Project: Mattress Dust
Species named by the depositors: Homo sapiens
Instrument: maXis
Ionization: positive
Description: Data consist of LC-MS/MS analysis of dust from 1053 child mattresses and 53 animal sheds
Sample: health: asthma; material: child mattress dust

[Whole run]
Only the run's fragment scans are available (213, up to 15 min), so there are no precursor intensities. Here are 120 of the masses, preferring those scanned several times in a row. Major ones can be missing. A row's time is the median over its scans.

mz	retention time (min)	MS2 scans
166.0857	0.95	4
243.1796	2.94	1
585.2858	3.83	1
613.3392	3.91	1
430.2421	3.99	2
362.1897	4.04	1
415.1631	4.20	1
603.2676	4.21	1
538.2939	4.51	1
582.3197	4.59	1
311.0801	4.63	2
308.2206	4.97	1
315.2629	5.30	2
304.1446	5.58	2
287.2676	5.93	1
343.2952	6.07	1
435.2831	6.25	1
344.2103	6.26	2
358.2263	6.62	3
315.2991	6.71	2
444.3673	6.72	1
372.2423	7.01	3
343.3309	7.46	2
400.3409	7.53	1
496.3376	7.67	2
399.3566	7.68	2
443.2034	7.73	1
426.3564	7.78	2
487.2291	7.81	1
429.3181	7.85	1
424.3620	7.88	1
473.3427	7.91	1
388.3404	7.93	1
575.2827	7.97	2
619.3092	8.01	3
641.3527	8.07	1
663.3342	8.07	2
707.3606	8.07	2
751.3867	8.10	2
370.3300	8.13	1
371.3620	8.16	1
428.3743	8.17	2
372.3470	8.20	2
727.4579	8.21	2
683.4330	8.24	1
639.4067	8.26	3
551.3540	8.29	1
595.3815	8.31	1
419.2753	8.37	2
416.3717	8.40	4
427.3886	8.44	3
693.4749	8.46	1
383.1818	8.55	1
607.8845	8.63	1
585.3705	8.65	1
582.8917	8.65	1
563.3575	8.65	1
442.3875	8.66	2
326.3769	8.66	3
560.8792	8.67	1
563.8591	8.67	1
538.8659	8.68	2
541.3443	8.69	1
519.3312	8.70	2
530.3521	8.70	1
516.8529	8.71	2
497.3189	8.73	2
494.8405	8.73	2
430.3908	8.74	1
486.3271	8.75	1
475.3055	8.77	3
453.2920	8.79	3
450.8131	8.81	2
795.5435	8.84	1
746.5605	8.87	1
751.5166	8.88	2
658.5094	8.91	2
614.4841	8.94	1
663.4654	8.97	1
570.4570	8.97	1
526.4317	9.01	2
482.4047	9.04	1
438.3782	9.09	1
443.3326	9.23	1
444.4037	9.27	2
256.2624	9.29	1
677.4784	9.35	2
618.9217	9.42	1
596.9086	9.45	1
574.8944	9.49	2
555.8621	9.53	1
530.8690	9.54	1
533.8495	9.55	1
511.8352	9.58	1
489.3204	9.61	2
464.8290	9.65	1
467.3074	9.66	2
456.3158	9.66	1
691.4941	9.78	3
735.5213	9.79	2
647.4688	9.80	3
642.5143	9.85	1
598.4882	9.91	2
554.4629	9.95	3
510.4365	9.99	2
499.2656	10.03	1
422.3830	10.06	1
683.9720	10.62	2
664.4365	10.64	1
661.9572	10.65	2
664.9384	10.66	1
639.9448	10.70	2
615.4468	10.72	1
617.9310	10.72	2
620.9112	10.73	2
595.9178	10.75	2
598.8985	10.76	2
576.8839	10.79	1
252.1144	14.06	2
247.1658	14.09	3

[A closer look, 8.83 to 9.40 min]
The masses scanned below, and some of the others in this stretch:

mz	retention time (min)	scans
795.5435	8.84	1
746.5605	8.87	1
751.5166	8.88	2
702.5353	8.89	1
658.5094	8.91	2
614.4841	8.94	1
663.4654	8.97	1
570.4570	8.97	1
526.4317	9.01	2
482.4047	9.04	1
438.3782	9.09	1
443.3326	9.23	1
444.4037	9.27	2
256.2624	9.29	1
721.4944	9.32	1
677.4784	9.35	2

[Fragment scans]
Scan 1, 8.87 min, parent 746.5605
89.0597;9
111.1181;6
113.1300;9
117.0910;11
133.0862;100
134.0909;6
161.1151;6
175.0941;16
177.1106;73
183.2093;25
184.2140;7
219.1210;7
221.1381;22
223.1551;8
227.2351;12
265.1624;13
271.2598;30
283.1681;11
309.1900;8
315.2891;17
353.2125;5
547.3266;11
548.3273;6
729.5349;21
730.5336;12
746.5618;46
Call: Ion formula probably C37H80NO13+. Confidence 0.53.
Peak formulas, by exact mass:
- 89.0597 C4H9O2+
- 111.1181 C8H15+
- 117.0910 C6H13O2+
- 133.0862 C6H13O3+
- 183.2093 C13H27+
- 219.1210 C10H19O5+
- 221.1381 C10H21O5+
- 223.1551 C10H23O5+
- 227.2351 C15H31O+
- 265.1624 C12H25O6+
- 271.2598 C17H35O2+
- 283.1681 C19H23O2+
- 309.1900 C14H29O7+
- 315.2891 C19H39O3+
- 353.2125 C23H29O3+
- 547.3266 C24H51O13+
- 548.3273 C23H50NO13+
- 729.5349 C37H77O13+ (NH3 lost)
- 730.5336 C36H76NO13+ (CH4 lost)
- 746.5618 C37H80NO13+ precursor
Chance of each structure for C37H76O13 [M+NH4]+:
- CCCCCCCCCCCCCOCCOCCOCCOCCOCCOCCOCCOCCOCCOCCOCCOCCO, p=0.28
- CC(C)CCCCCCCCCCOCCOCCOCCOCCOCCOCCOCCOCCOCCOCCOCCOCCO, p=0.04
- CCCCCCC(CCCCC)COCCOCCOCCOCCOCCOCCOCCOCCOCCOCCOCCOCCO, p=0.03
- something else, p=0.65

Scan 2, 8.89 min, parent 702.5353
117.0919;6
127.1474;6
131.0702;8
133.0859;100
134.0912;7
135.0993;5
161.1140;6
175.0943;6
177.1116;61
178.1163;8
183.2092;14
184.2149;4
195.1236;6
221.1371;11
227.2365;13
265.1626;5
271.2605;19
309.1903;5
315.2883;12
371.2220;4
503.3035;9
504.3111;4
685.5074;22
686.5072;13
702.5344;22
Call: Ion C35H76NO12+, likely [M+NH4]+ of C35H72O12; structure open. Confidence 0.80. Class: Organooxygen compounds.
Peak formulas, by exact mass:
- 117.0919 C6H13O2+
- 127.1474 C9H19+
- 131.0702 C6H11O3+
- 133.0859 C6H13O3+
- 175.0943 C8H15O4+
- 183.2092 C13H27+
- 195.1236 C8H19O5+
- 221.1371 C10H21O5+
- 227.2365 C15H31O+
- 265.1626 C12H25O6+
- 271.2605 C17H35O2+
- 309.1903 C14H29O7+
- 315.2883 C19H39O3+
- 371.2220 C23H31O4+
- 503.3035 C22H47O12+
- 685.5074 C35H73O12+ (NH3 lost)
- 686.5072 C34H72NO12+ (CH4 lost)
- 702.5344 C35H76NO12+ precursor
Chance of each structure for C35H72O12 [M+NH4]+:
- CCCCCCCCCCCCCOCCOCCOCCOCCOCCOCCOCCOCCOCCOCCOCCO, p=0.32
- CC(C)CCCCCCCCCCOCCOCCOCCOCCOCCOCCOCCOCCOCCOCCOCCO, p=0.04
- something else, p=0.64

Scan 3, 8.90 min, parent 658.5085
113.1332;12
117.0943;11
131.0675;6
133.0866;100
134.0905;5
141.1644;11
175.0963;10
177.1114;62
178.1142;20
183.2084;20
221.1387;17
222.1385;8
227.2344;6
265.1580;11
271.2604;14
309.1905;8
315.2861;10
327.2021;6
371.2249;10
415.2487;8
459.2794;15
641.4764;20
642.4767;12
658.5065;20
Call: [M+NH4]+ of C33H68O11; a weak lead is C13-Alcohol-10-ethoxylate, CCCCCCCCCCCCCOCCOCCOCCOCCOCCOCCOCCOCCOCCOCCO or something close to it. Confidence 0.52. Class: Organooxygen compounds.
Peak formulas, by exact mass:
- 113.1332 C8H17+
- 133.0866 C6H13O3+
- 141.1644 C10H21+
- 175.0963 C8H15O4+
- 183.2084 C13H27+
- 221.1387 C10H21O5+
- 227.2344 C15H31O+
- 265.1580 C19H21O+
- 271.2604 C17H35O2+
- 309.1905 C14H29O7+
- 315.2861 C19H39O3+
- 327.2021 C14H31O8+
- 371.2249 C16H35O9+
- 415.2487 C18H39O10+
- 459.2794 C20H43O11+
- 641.4764 C33H69O11+ (NH3 lost)
- 642.4767 C32H68NO11+ (CH4 lost)
- 658.5065 C33H72NO11+ precursor
Chance of each structure for C33H68O11 [M+NH4]+:
- C13-Alcohol-10-ethoxylate, CCCCCCCCCCCCCOCCOCCOCCOCCOCCOCCOCCOCCOCCOCCO, p=0.41
- CC(C)CCCCCCCCCCOCCOCCOCCOCCOCCOCCOCCOCCOCCOCCO, p=0.04
- something else, p=0.55

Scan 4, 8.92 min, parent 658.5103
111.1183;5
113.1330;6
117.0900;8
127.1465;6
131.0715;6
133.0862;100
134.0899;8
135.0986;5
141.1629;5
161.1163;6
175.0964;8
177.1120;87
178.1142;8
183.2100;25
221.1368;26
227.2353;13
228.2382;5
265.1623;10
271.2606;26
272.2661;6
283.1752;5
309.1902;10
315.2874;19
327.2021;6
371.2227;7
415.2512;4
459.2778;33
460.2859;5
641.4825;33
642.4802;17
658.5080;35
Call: Ion C33H72NO11+, likely [M+NH4]+ of C33H68O11; structure open. Confidence 0.96. Class: Organooxygen compounds.
Peak formulas, by exact mass:
- 111.1183 C8H15+
- 113.1330 C8H17+
- 117.0900 C6H13O2+
- 127.1465 C9H19+
- 131.0715 C6H11O3+
- 133.0862 C6H13O3+
- 141.1629 C10H21+
- 161.1163 C8H17O3+
- 175.0964 C8H15O4+
- 183.2100 C13H27+
- 221.1368 C10H21O5+
- 227.2353 C15H31O+
- 265.1623 C12H25O6+
- 271.2606 C17H35O2+
- 283.1752 C12H27O7+
- 309.1902 C14H29O7+
- 315.2874 C19H39O3+
- 327.2021 C14H31O8+
- 415.2512 C18H39O10+
- 459.2778 C20H43O11+
- 641.4825 C33H69O11+ (NH3 lost)
- 642.4802 C32H68NO11+ (CH4 lost)
- 658.5080 C33H72NO11+ precursor
Chance of each structure for C33H68O11 [M+NH4]+:
- C13-Alcohol-10-ethoxylate, CCCCCCCCCCCCCOCCOCCOCCOCCOCCOCCOCCOCCOCCOCCO, p=0.26
- CC(C)CCCCCCCCCCOCCOCCOCCOCCOCCOCCOCCOCCOCCOCCO, p=0.09
- something else, p=0.65

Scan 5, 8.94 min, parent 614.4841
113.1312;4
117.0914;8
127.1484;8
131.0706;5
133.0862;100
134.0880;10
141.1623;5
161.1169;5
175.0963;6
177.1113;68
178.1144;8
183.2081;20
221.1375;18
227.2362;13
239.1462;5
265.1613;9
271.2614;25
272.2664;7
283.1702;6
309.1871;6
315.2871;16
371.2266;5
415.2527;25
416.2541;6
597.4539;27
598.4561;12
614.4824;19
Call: [M+NH4]+ of C31H64O10; a weak lead is CCCCCCCCCCCCCOCCOCCOCCOCCOCCOCCOCCOCCOCCO or something close to it. Confidence 0.50.
Peak formulas, by exact mass:
- 113.1312 C8H17+
- 117.0914 C6H13O2+
- 127.1484 C9H19+
- 131.0706 C6H11O3+
- 133.0862 C6H13O3+
- 141.1623 C10H21+
- 161.1169 C8H17O3+
- 175.0963 C8H15O4+
- 221.1375 C10H21O5+
- 227.2362 C15H31O+
- 239.1462 C10H23O6+
- 271.2614 C17H35O2+
- 283.1702 C19H23O2+
- 315.2871 C19H39O3+
- 371.2266 C16H35O9+
- 415.2527 C18H39O10+
- 597.4539 C31H65O10+ (NH3 lost)
- 614.4824 C31H68NO10+ precursor
Chance of each structure for C31H64O10 [M+NH4]+:
- CCCCCCCCCCCCCOCCOCCOCCOCCOCCOCCOCCOCCOCCO, p=0.37
- CC(C)CCCCCCCCCCOCCOCCOCCOCCOCCOCCOCCOCCOCCO, p=0.06
- CCCCCCCCCCC(C)COCCOCCOCCOCCOCCOCCOCCOCCOCCO, p=0.04
- something else, p=0.53

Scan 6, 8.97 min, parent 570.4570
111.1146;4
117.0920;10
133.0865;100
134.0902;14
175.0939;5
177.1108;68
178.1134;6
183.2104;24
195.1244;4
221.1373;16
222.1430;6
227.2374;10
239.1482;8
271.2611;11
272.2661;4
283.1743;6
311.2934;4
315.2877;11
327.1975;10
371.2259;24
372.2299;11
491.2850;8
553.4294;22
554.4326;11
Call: Ion C29H64NO9+, likely [M+NH4]+ of C29H60O9; structure open. Confidence 1.00. Class: Organooxygen compounds.
Peak formulas, by exact mass:
- 117.0920 C6H13O2+
- 133.0865 C6H13O3+
- 183.2104 C13H27+
- 195.1244 C8H19O5+
- 221.1373 C10H21O5+
- 227.2374 C15H31O+
- 239.1482 C10H23O6+
- 271.2611 C17H35O2+
- 283.1743 C12H27O7+
- 311.2934 C20H39O2+
- 327.1975 C14H31O8+
- 371.2259 C16H35O9+
- 553.4294 C29H61O9+ (NH3 lost)
Chance of each structure for C29H60O9 [M+NH4]+:
- CCCCCCCCCCCCCOCCOCCOCCOCCOCCOCCOCCOCCO, p=0.28
- CC(C)CCCCCCCCCCOCCOCCOCCOCCOCCOCCOCCOCCO, p=0.10
- something else, p=0.62

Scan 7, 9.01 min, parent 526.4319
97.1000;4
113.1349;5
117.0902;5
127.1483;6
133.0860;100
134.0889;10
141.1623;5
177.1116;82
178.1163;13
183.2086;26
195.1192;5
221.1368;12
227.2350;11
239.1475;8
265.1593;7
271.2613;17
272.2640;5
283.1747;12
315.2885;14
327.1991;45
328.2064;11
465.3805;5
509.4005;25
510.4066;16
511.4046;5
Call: Ion C27H60NO8+, likely [M+NH4]+ of C27H56O8; structure open. Confidence 1.00. Class: Organooxygen compounds.
Peak formulas, by exact mass:
- 97.1000 C7H13+
- 117.0902 C6H13O2+
- 127.1483 C9H19+
- 141.1623 C10H21+
- 183.2086 C13H27+
- 227.2350 C15H31O+
- 239.1475 C10H23O6+
- 271.2613 C17H35O2+
- 283.1747 C12H27O7+
- 327.1991 C14H31O8+
- 465.3805 C25H53O7+ (C2H7NO lost)
- 509.4005 C27H57O8+ (NH3 lost)
Chance of each structure for C27H56O8 [M+NH4]+:
- CCCCCCCCCCCCCOCCOCCOCCOCCOCCOCCOCCO, p=0.23
- CC(C)CCCCCCCCCCOCCOCCOCCOCCOCCOCCOCCO, p=0.15
- something else, p=0.62

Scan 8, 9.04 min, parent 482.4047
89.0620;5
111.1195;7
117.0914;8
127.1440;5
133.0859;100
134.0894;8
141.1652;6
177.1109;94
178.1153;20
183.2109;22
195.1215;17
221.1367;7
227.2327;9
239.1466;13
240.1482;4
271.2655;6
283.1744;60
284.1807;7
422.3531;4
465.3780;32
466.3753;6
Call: Ion C25H56NO7+, likely [M+NH4]+ of C25H52O7; structure open. Confidence 0.86.
Peak formulas, by exact mass:
- 117.0914 C6H13O2+
- 141.1652 C10H21+
- 183.2109 C13H27+
- 195.1215 C8H19O5+
- 239.1466 C10H23O6+
- 283.1744 C12H27O7+
- 465.3780 C25H53O7+ (NH3 lost)
- 466.3753 C24H52NO7+ (CH4 lost)
Chance of each structure for C25H52O7 [M+NH4]+:
- CCCCCCCCCCCCCOCCOCCOCCOCCOCCOCCO, p=0.24
- CCCCCCCCCCCC(C)OCCOCCOCCOCCOCCOCCO (in silico), p=0.08
- something else, p=0.68

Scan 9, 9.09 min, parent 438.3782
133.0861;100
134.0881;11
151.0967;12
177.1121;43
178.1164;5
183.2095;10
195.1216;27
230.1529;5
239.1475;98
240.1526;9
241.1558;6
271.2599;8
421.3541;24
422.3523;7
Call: Ion C23H52NO6+, likely [M+NH4]+ of C23H48O6; structure open. Confidence 0.96. Class: Organooxygen compounds.
Peak formulas, by exact mass:
- 151.0967 C6H15O4+
- 183.2095 C13H27+
- 195.1216 C8H19O5+
- 239.1475 C10H23O6+
- 421.3541 C23H49O6+ (NH3 lost)
- 422.3523 C22H48NO6+ (CH4 lost)
Chance of each structure for C23H48O6 [M+NH4]+:
- 2-[2-[2-[2-(2-tridecoxyethoxy)ethoxy]ethoxy]ethoxy]ethanol, CCCCCCCCCCCCCOCCOCCOCCOCCOCCO, p=0.21
- something else, p=0.79

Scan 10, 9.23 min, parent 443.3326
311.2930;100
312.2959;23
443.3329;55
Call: Ion C23H48NaO6+, likely [M+Na]+ of C23H48O6; structure open. Confidence 0.86. Class: Organooxygen compounds. Another ion of the same compound would help confirm this.
Peak formulas, by exact mass:
- 311.2930 C20H39O2+
- 443.3329 C23H48NaO6+ precursor

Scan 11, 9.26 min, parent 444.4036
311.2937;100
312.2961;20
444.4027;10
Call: Ion formula probably C26H54NO4+. Confidence 0.68.
Peak formulas, by exact mass:
- 311.2937 C20H39O2+
- 444.4027 C26H54NO4+ precursor
Chance of each structure for C26H54NO4 [M]+:
- CCCCCCCCCCCCCCCCCC(=O)OCC[N+](C)(C)CCOCCO (in silico), p=0.11
- something else, p=0.89

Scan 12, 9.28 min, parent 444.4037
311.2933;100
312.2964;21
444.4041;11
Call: Ion formula probably C26H54NO4+. Confidence 0.68.
Peak formulas, by exact mass:
- 311.2933 C20H39O2+
- 444.4041 C26H54NO4+ precursor
Chance of each structure for C26H54NO4 [M]+:
- CCCCCCCCCCCCCCCCCC(=O)OCC[N+](C)(C)CCOCCO (in silico), p=0.11
- something else, p=0.89

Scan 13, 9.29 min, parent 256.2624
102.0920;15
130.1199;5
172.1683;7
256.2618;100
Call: Ion C16H34NO+, likely [M+H]+ of C16H33NO; structure open. Confidence 0.73.
Peak formulas, by exact mass:
- 102.0920 C5H12NO+
- 172.1683 C10H22NO+ (C6H12 lost)
- 256.2618 C16H34NO+ precursor

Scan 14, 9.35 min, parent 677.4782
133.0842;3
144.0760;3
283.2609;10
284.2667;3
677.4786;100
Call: [M+Na]+ of C34H70O11; a weak lead is CCCCCCCCCCCCCCOCCOCCOCCOCCOCCOCCOCCOCCOCCOCCO or something close to it. Another ion of the same compound would help confirm this. Confidence 0.50.
Peak formulas, by exact mass:
- 133.0842 C6H13O3+
- 283.2609 C18H35O2+
- 677.4786 C34H70NaO11+ precursor

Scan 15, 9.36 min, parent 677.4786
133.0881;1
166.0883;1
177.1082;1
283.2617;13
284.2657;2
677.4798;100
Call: Ion C34H70NaO11+, likely [M+Na]+ of C34H70O11; structure open. Another ion of the same compound would help confirm this. Confidence 0.90.
Peak formulas, by exact mass:
- 283.2617 C18H35O2+
- 677.4798 C34H70NaO11+ precursor

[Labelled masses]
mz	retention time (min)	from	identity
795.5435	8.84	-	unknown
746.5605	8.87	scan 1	tentatively C37H80NO13+, in a PEG-type series, so probably a contaminant
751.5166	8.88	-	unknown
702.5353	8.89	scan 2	probably C35H72O12 [M+NH4]+, in a PEG-type series, so probably a contaminant
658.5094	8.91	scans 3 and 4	tentatively C13-Alcohol-10-ethoxylate or an isomer, C33H68O11 [M+NH4]+, usually a lab contaminant
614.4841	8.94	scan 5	tentatively CCCCCCCCCCCCCOCCOCCOCCOCCOCCOCCOCCOCCOCCO or an isomer, C31H64O10 [M+NH4]+, usually a lab contaminant
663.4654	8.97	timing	probably [M+Na]+ of the molecule that gives 658.5094 (tentatively C13-Alcohol-10-ethoxylate or an isomer), usually a lab contaminant
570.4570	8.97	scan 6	probably C29H60O9 [M+NH4]+, in a PEG-type series, so probably a contaminant
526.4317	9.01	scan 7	probably C27H56O8 [M+NH4]+, in a PEG-type series, so probably a contaminant
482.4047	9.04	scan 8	probably C25H52O7 [M+NH4]+, in a PEG-type series, so probably a contaminant
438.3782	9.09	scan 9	probably C23H48O6 [M+NH4]+, in a PEG-type series, so probably a contaminant
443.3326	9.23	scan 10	probably C23H48O6 [M+Na]+
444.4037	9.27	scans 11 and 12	tentatively C26H54NO4+
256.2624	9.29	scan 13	probably C16H33NO [M+H]+
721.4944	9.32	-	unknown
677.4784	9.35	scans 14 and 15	tentatively CCCCCCCCCCCCCCOCCOCCOCCOCCOCCOCCOCCOCCOCCOCCO or an isomer, C34H70O11 [M+Na]+, usually a lab contaminant

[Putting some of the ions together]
- At 8.91 min, 2 masses probably come from one molecule, tentatively C13-Alcohol-10-ethoxylate or an isomer (C33H68O11), usually a lab contaminant: 658.5094 [M+NH4]+ and 663.4654 [M+Na]+.